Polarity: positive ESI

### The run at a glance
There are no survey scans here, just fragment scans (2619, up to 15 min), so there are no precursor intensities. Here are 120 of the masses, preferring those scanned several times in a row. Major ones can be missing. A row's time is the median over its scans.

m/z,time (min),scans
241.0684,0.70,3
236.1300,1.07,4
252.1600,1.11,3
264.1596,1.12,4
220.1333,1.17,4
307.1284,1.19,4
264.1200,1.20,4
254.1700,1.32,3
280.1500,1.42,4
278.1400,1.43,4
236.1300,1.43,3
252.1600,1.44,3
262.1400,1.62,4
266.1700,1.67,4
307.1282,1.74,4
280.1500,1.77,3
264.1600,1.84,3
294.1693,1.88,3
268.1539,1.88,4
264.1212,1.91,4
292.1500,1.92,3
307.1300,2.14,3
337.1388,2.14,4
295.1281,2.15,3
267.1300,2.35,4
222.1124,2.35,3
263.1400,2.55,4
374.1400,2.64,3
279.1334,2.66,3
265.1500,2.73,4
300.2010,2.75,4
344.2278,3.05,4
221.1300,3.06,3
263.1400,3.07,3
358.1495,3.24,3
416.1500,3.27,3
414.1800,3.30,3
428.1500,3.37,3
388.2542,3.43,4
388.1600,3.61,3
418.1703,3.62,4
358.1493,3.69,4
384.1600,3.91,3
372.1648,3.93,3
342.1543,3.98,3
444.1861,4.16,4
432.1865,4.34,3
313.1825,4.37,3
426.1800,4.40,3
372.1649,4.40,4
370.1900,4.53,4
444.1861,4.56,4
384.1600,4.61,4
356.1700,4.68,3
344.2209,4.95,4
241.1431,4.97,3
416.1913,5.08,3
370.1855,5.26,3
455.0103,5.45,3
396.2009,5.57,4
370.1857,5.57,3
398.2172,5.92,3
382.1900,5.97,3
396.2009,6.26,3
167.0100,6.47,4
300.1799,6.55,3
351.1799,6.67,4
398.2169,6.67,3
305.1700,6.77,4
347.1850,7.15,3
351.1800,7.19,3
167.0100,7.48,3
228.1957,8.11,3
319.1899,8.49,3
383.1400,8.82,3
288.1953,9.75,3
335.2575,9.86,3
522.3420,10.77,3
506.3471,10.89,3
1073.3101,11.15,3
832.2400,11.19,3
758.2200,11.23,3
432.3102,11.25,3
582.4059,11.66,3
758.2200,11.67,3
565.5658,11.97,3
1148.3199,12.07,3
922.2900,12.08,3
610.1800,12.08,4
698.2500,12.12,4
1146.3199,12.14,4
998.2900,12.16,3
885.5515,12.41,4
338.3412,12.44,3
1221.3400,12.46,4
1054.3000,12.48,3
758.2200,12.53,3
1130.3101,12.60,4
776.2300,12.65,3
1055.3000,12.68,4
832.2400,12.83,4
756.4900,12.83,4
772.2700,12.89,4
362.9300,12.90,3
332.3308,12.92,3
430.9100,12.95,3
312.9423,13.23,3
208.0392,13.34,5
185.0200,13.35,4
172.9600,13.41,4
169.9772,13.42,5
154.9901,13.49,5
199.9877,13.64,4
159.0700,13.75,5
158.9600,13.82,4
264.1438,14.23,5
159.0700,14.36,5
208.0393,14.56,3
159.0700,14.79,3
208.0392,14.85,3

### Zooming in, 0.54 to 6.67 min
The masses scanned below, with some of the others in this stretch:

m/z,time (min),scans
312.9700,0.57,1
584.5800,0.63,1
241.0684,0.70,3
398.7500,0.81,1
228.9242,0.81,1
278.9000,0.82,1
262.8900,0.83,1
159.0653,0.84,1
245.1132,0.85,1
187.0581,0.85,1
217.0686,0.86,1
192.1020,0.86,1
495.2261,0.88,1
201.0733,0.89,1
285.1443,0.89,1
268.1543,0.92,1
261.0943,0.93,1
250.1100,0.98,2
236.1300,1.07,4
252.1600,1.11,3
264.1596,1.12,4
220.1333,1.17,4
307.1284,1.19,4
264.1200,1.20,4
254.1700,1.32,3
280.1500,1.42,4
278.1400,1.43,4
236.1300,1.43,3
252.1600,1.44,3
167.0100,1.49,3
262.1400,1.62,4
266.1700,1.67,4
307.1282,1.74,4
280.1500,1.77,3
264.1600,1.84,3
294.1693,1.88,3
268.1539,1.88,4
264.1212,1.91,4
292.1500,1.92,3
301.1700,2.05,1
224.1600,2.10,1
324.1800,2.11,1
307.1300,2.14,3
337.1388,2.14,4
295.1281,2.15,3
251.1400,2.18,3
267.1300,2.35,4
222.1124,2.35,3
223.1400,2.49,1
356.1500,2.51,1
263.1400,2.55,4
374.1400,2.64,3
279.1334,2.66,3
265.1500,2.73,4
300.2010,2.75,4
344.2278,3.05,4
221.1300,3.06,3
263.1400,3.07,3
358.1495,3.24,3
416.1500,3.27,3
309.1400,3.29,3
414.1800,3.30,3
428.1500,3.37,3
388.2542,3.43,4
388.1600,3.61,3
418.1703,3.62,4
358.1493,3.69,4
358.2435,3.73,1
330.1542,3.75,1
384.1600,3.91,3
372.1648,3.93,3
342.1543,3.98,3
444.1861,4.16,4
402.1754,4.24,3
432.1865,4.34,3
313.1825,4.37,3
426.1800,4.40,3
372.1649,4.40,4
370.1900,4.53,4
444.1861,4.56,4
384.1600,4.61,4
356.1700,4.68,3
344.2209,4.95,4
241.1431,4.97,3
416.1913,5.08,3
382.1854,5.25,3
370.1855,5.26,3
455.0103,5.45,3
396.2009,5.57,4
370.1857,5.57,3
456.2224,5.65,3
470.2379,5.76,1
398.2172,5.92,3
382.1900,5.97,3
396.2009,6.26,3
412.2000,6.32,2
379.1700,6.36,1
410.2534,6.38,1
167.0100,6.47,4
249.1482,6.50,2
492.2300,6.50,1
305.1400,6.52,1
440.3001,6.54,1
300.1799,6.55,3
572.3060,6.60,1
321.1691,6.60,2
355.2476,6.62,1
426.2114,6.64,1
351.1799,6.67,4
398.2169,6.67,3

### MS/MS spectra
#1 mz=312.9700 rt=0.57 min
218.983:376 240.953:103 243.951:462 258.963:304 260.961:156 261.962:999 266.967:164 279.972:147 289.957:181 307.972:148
Likely inorganic or metal-containing ion. (p = 0.80)

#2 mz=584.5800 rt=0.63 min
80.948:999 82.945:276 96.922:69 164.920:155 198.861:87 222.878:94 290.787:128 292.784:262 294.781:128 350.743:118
Likely inorganic or metal-containing ion. (p = 0.80)

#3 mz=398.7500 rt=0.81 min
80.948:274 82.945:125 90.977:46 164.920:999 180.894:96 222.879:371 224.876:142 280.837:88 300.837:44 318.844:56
Likely inorganic or metal-containing ion. (p = 0.80)

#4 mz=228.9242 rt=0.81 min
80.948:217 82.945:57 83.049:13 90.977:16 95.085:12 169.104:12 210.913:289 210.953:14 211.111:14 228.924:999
Likely inorganic or metal-containing ion. (p = 0.80)

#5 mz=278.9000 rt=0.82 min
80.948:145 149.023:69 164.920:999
Likely inorganic or metal-containing ion. (p = 0.80)

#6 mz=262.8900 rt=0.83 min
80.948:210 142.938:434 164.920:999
Likely inorganic or metal-containing ion. A better scan would help confirm this. (p = 0.78)

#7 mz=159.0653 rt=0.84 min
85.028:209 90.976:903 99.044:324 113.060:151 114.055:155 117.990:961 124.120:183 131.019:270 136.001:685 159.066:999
Composition C7H11O4+; not identified further. A better scan would help confirm this.

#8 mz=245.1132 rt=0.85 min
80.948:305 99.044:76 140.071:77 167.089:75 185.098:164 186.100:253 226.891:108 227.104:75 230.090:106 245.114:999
Neutral losses: H2O to 227.104. Small ions: 140.071 C7H10NO2+, 99.044 C5H7O2+.

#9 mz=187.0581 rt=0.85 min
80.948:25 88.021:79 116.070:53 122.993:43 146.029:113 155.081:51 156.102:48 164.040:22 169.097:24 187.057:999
Ion formula probably C6H12NaO5+. A better scan would help confirm this.

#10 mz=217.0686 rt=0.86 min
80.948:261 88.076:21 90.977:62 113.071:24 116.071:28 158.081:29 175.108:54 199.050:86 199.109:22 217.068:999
Likely inorganic or metal-containing ion. A better scan would help confirm this. (p = 0.78)

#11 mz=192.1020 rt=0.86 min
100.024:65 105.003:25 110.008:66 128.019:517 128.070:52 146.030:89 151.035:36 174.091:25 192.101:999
Ion formula probably C11H14NO2+. A better scan would help confirm this.

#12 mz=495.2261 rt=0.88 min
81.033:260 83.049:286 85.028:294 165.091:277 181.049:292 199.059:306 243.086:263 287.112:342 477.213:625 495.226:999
Formula candidates: C22H39O10S+ 0.61. If C22H39O10S+: assigned product ions: 477.213 C22H37O9S+, 287.112 C13H19O7+, 243.086 C11H15O6+, 199.059 C9H11O5+, 181.049 C9H9O4+, 165.091 C10H13O2+, 85.028 C4H5O2+, 83.049 C5H7O+, 81.033 C5H5O+.

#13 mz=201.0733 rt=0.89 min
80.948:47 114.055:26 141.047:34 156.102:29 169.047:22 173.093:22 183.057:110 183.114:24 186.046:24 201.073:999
Ion formula probably C7H14NaO5+. A better scan would help confirm this.

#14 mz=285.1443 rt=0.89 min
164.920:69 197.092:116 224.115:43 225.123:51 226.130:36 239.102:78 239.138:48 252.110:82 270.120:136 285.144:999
Likely Palythene, CC=CNC1=C(OC)C(=NCC(=O)O)CC(O)(CO)C1 (C13H20N2O5, [M+H]+). (p = 0.75).
Annotated peaks: 197.092: C9H13N2O3+; 224.115: C11H16N2O3+•; 225.123: C11H17N2O3+ (*N=C1CC(O)(CO)CC(NC=CC)=C1OC); 239.102: C11H15N2O4+; 239.138: C12H19N2O3+; 252.110: C12H16N2O4+•; 270.120: C12H18N2O5+•; 285.144: C13H21N2O5+ (precursor)
Candidates for C13H20N2O5 [M+H]+, with the chance of each: Palythene, CC=CNC1=C(OC)C(=NCC(=O)O)CC(O)(CO)C1, p=0.75; other, p=0.25

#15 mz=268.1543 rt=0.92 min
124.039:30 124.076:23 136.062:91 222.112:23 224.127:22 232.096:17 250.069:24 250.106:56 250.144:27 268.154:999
Ion formula probably C14H22NO4+. A better scan would help confirm this.

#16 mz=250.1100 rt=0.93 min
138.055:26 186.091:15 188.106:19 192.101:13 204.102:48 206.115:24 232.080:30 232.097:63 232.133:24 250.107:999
Ion formula probably C13H16NO4+. (p = 0.74).
Annotated peaks: 138.055: C7H8NO2+; 186.091: C12H12NO+; 188.106: C12H14NO+; 192.101: C11H14NO2+; 204.102: C12H14NO2+; 232.097: C13H14NO3+; 250.107: C13H16NO4+ (precursor)

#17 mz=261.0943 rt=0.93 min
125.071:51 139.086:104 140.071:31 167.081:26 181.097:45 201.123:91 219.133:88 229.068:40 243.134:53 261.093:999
Ion formula probably C9H18NaO7+.

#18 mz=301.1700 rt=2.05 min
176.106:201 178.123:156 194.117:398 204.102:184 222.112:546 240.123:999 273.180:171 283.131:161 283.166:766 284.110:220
No annotation.

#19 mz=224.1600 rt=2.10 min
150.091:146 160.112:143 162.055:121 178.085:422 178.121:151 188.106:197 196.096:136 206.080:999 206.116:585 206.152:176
No confident match or formula.

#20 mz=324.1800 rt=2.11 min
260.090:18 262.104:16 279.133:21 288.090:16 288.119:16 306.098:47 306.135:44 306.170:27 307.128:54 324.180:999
Ion formula probably C17H26NO5+. Another ion of the same compound would help confirm this.

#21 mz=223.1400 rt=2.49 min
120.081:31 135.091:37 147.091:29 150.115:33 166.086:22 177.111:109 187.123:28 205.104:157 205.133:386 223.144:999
Small ions: 147.091 C9H11N2+.

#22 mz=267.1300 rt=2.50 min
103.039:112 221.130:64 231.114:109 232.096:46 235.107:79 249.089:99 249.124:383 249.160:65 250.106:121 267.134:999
Reads as calcium adduct ion (CaC10H27O3S+). (p = 0.51)

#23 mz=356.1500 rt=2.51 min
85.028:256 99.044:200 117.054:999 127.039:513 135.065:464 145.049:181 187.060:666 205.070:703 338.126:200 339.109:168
Small ions: 145.049 C6H9O4+, 135.065 C5H11O4+, 127.039 C6H7O3+, 117.054 C5H9O3+, 99.044 C5H7O2+, 85.028 C4H5O2+.

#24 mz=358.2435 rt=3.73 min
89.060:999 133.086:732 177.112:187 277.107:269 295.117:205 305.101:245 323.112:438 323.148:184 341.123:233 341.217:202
Ion C15H36NO8+, likely [M+NH4]+ of C15H32O8; structure open.

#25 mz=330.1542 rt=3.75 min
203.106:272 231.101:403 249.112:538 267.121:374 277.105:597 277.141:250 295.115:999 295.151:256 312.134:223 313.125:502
Unassigned.

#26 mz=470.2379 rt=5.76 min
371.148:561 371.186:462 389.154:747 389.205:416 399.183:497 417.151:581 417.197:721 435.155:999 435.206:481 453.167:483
Composition C23H36NO9+; not identified further. (p = 0.98).
Annotated peaks: 371.148: C21H23O6+; 371.186: C22H27O5+; 389.205: C18H31NO8+•; 417.197: C19H31NO9+•

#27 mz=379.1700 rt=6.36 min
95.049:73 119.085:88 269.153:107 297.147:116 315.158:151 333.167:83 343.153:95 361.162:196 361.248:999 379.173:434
Small ions: 119.085 C9H11+, 95.049 C6H7O+.

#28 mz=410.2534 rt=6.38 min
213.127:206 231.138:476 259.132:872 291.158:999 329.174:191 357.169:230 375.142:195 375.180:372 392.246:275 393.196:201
Ion formula probably C22H36NO6+. The call may need more than this one scan.

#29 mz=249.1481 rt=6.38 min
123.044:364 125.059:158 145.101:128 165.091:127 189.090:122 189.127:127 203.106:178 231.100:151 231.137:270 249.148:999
Ion C15H21O3+, likely [M+H]+ of C15H20O3; structure open. (p = 0.82).
Annotated peaks: 123.044: C7H7O2+; 125.059: C7H9O2+; 145.101: C11H13+; 165.091: C10H13O2+; 189.090: C12H13O2+; 189.127: C13H17O+; 203.106: C13H15O2+; 231.137: C15H19O2+; 249.148: C15H21O3+ (precursor)

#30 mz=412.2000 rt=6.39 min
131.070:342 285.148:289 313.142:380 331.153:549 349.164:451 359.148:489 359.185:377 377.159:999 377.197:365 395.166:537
Small ions: 131.070 C6H11O3+.

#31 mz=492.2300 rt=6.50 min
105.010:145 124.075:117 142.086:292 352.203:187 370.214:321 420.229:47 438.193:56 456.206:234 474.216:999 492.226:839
Small ions: 142.086 C7H12NO2+, 124.075 C7H10NO+.

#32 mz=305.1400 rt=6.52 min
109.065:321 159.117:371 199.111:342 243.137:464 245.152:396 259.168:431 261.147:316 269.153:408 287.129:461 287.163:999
Neutral losses: H2O to 287.129. Small ions: 159.117 C12H15+, 109.065 C7H9O+.

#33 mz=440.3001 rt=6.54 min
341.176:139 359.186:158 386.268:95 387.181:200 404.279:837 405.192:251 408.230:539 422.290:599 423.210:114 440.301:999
Ion formula probably C24H42NO6+. (p = 0.72).
Annotated peaks: 386.268: C24H36NO3+; 404.279: C24H38NO4+; 422.290: C24H40NO5+; 440.301: C24H42NO6+ (precursor)

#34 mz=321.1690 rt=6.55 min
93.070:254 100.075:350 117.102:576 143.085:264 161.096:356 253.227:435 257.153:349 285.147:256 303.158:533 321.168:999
Neutral losses: H2O to 303.158, 2 H2O to 285.147, CH2O2 + H2O to 257.153. Small ions: 143.085 C11H11+, 117.102 C5H13N2O+, 100.075 C5H10NO+, 93.070 C7H9+.

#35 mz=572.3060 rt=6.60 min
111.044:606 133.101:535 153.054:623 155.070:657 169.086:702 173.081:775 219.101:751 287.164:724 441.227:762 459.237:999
Ion C28H46NO11+, likely [M+NH4]+ of C28H42O11; structure open. (p = 0.88).
Annotated peaks: 111.044: C6H7O2+; 133.101: C10H13+; 153.054: C8H9O3+; 155.070: C8H11O3+; 169.086: C9H13O3+; 173.081: C8H13O4+; 219.101: C13H15O3+; 287.164: C18H23O3+; 441.227: C26H33O6+; 459.237: C26H35O7+

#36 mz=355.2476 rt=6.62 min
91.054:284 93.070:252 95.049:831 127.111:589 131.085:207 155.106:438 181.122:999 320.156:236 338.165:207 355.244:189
Ion formula probably C20H35O5+. (p = 0.59).
Annotated peaks: 91.054: C7H7+; 93.070: C7H9+; 95.049: C6H7O+; 127.111: C8H15O+; 131.085: C10H11+; 155.106: C9H15O2+; 181.122: C11H17O2+; 355.244: C20H35O5+ (precursor)

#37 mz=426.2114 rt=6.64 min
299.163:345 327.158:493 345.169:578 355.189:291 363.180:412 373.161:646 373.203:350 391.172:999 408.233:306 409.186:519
Ion C21H32NO8+, likely [M+NH4]+ of C21H28O8; structure open. (p = 0.94).
Annotated peaks: 299.163: C19H23O3+; 327.158: C20H23O4+; 345.169: C20H25O5+; 363.180: C20H27O6+; 409.186: C21H29O8+

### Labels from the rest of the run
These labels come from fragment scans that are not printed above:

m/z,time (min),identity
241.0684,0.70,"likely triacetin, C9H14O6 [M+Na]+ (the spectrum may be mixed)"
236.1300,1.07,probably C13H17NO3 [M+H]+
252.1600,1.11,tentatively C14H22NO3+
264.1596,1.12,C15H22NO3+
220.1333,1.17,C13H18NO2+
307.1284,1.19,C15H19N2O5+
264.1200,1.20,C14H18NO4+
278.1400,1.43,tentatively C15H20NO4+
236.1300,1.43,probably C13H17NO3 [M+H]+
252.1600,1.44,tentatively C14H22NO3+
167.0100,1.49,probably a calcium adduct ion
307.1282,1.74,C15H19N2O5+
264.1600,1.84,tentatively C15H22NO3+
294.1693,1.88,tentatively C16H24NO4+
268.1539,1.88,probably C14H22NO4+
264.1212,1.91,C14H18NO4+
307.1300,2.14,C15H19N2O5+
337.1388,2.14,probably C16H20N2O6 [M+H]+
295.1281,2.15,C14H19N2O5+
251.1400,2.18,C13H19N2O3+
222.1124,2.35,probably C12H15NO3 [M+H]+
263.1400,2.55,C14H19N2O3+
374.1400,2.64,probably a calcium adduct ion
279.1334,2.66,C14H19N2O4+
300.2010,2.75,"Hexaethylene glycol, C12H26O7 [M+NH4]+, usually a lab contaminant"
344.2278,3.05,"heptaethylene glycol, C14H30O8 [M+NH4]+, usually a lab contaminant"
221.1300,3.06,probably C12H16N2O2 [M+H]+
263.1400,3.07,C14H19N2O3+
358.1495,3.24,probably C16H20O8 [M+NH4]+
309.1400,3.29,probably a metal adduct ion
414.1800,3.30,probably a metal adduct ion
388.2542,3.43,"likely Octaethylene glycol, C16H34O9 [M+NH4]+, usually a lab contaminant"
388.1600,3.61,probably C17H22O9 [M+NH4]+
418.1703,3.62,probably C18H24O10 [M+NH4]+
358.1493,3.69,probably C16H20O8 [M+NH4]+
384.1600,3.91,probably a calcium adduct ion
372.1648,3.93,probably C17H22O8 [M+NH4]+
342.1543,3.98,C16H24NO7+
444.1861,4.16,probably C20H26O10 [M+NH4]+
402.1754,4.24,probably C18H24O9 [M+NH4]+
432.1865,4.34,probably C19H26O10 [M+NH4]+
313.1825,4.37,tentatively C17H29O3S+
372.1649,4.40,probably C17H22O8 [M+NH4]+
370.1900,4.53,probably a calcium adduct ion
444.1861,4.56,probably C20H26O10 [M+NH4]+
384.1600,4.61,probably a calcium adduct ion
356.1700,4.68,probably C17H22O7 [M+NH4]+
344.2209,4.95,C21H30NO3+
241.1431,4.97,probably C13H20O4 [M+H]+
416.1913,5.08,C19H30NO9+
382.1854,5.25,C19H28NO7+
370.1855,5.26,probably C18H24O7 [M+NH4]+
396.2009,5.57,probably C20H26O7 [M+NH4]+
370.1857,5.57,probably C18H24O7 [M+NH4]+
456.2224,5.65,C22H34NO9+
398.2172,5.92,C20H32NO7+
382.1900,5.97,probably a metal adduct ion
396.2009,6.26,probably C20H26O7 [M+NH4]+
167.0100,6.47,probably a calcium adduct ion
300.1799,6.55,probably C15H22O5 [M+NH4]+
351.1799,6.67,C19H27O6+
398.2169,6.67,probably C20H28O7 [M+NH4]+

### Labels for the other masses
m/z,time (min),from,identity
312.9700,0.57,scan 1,probably an inorganic or metal-containing ion
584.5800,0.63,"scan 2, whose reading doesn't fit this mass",unassigned
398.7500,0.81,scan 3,probably an inorganic or metal-containing ion
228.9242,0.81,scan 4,probably an inorganic or metal-containing ion
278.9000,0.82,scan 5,probably an inorganic or metal-containing ion
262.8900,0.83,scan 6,probably an inorganic or metal-containing ion
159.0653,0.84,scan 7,probably C7H11O4+
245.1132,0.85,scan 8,unassigned
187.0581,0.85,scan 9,tentatively C6H12NaO5+
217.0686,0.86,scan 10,probably an inorganic or metal-containing ion
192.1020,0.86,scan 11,tentatively C11H14NO2+
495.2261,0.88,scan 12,unassigned
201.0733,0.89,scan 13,tentatively C7H14NaO5+
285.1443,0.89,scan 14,"likely Palythene, C13H20N2O5 [M+H]+"
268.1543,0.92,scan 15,tentatively C14H22NO4+
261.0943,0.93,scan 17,tentatively C9H18NaO7+
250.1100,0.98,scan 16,tentatively C13H16NO4+
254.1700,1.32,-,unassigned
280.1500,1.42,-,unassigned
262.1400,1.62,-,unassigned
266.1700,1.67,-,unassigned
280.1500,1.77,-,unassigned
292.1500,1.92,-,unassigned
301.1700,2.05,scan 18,unassigned
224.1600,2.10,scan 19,unassigned
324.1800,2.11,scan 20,tentatively C17H26NO5+
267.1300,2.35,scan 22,probably a calcium adduct ion
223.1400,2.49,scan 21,unassigned
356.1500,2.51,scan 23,unassigned
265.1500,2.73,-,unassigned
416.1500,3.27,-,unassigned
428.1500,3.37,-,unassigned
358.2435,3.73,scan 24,probably C15H32O8 [M+NH4]+
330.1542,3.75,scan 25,unassigned
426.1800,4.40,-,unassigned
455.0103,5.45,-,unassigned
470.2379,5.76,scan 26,C23H36NO9+
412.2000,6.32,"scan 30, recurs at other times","unassigned (perhaps background, or a peak's tail)"
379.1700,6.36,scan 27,unassigned
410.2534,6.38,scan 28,tentatively C22H36NO6+
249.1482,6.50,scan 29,probably C15H20O3 [M+H]+
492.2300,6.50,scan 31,unassigned
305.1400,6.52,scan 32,unassigned
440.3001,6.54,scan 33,tentatively C24H42NO6+
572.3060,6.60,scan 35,probably C28H42O11 [M+NH4]+
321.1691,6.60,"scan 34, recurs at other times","unassigned (perhaps background, or a peak's tail)"
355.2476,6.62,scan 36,tentatively C20H35O5+
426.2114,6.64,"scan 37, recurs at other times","probably C21H28O8 [M+NH4]+ (perhaps background, or a peak's tail)"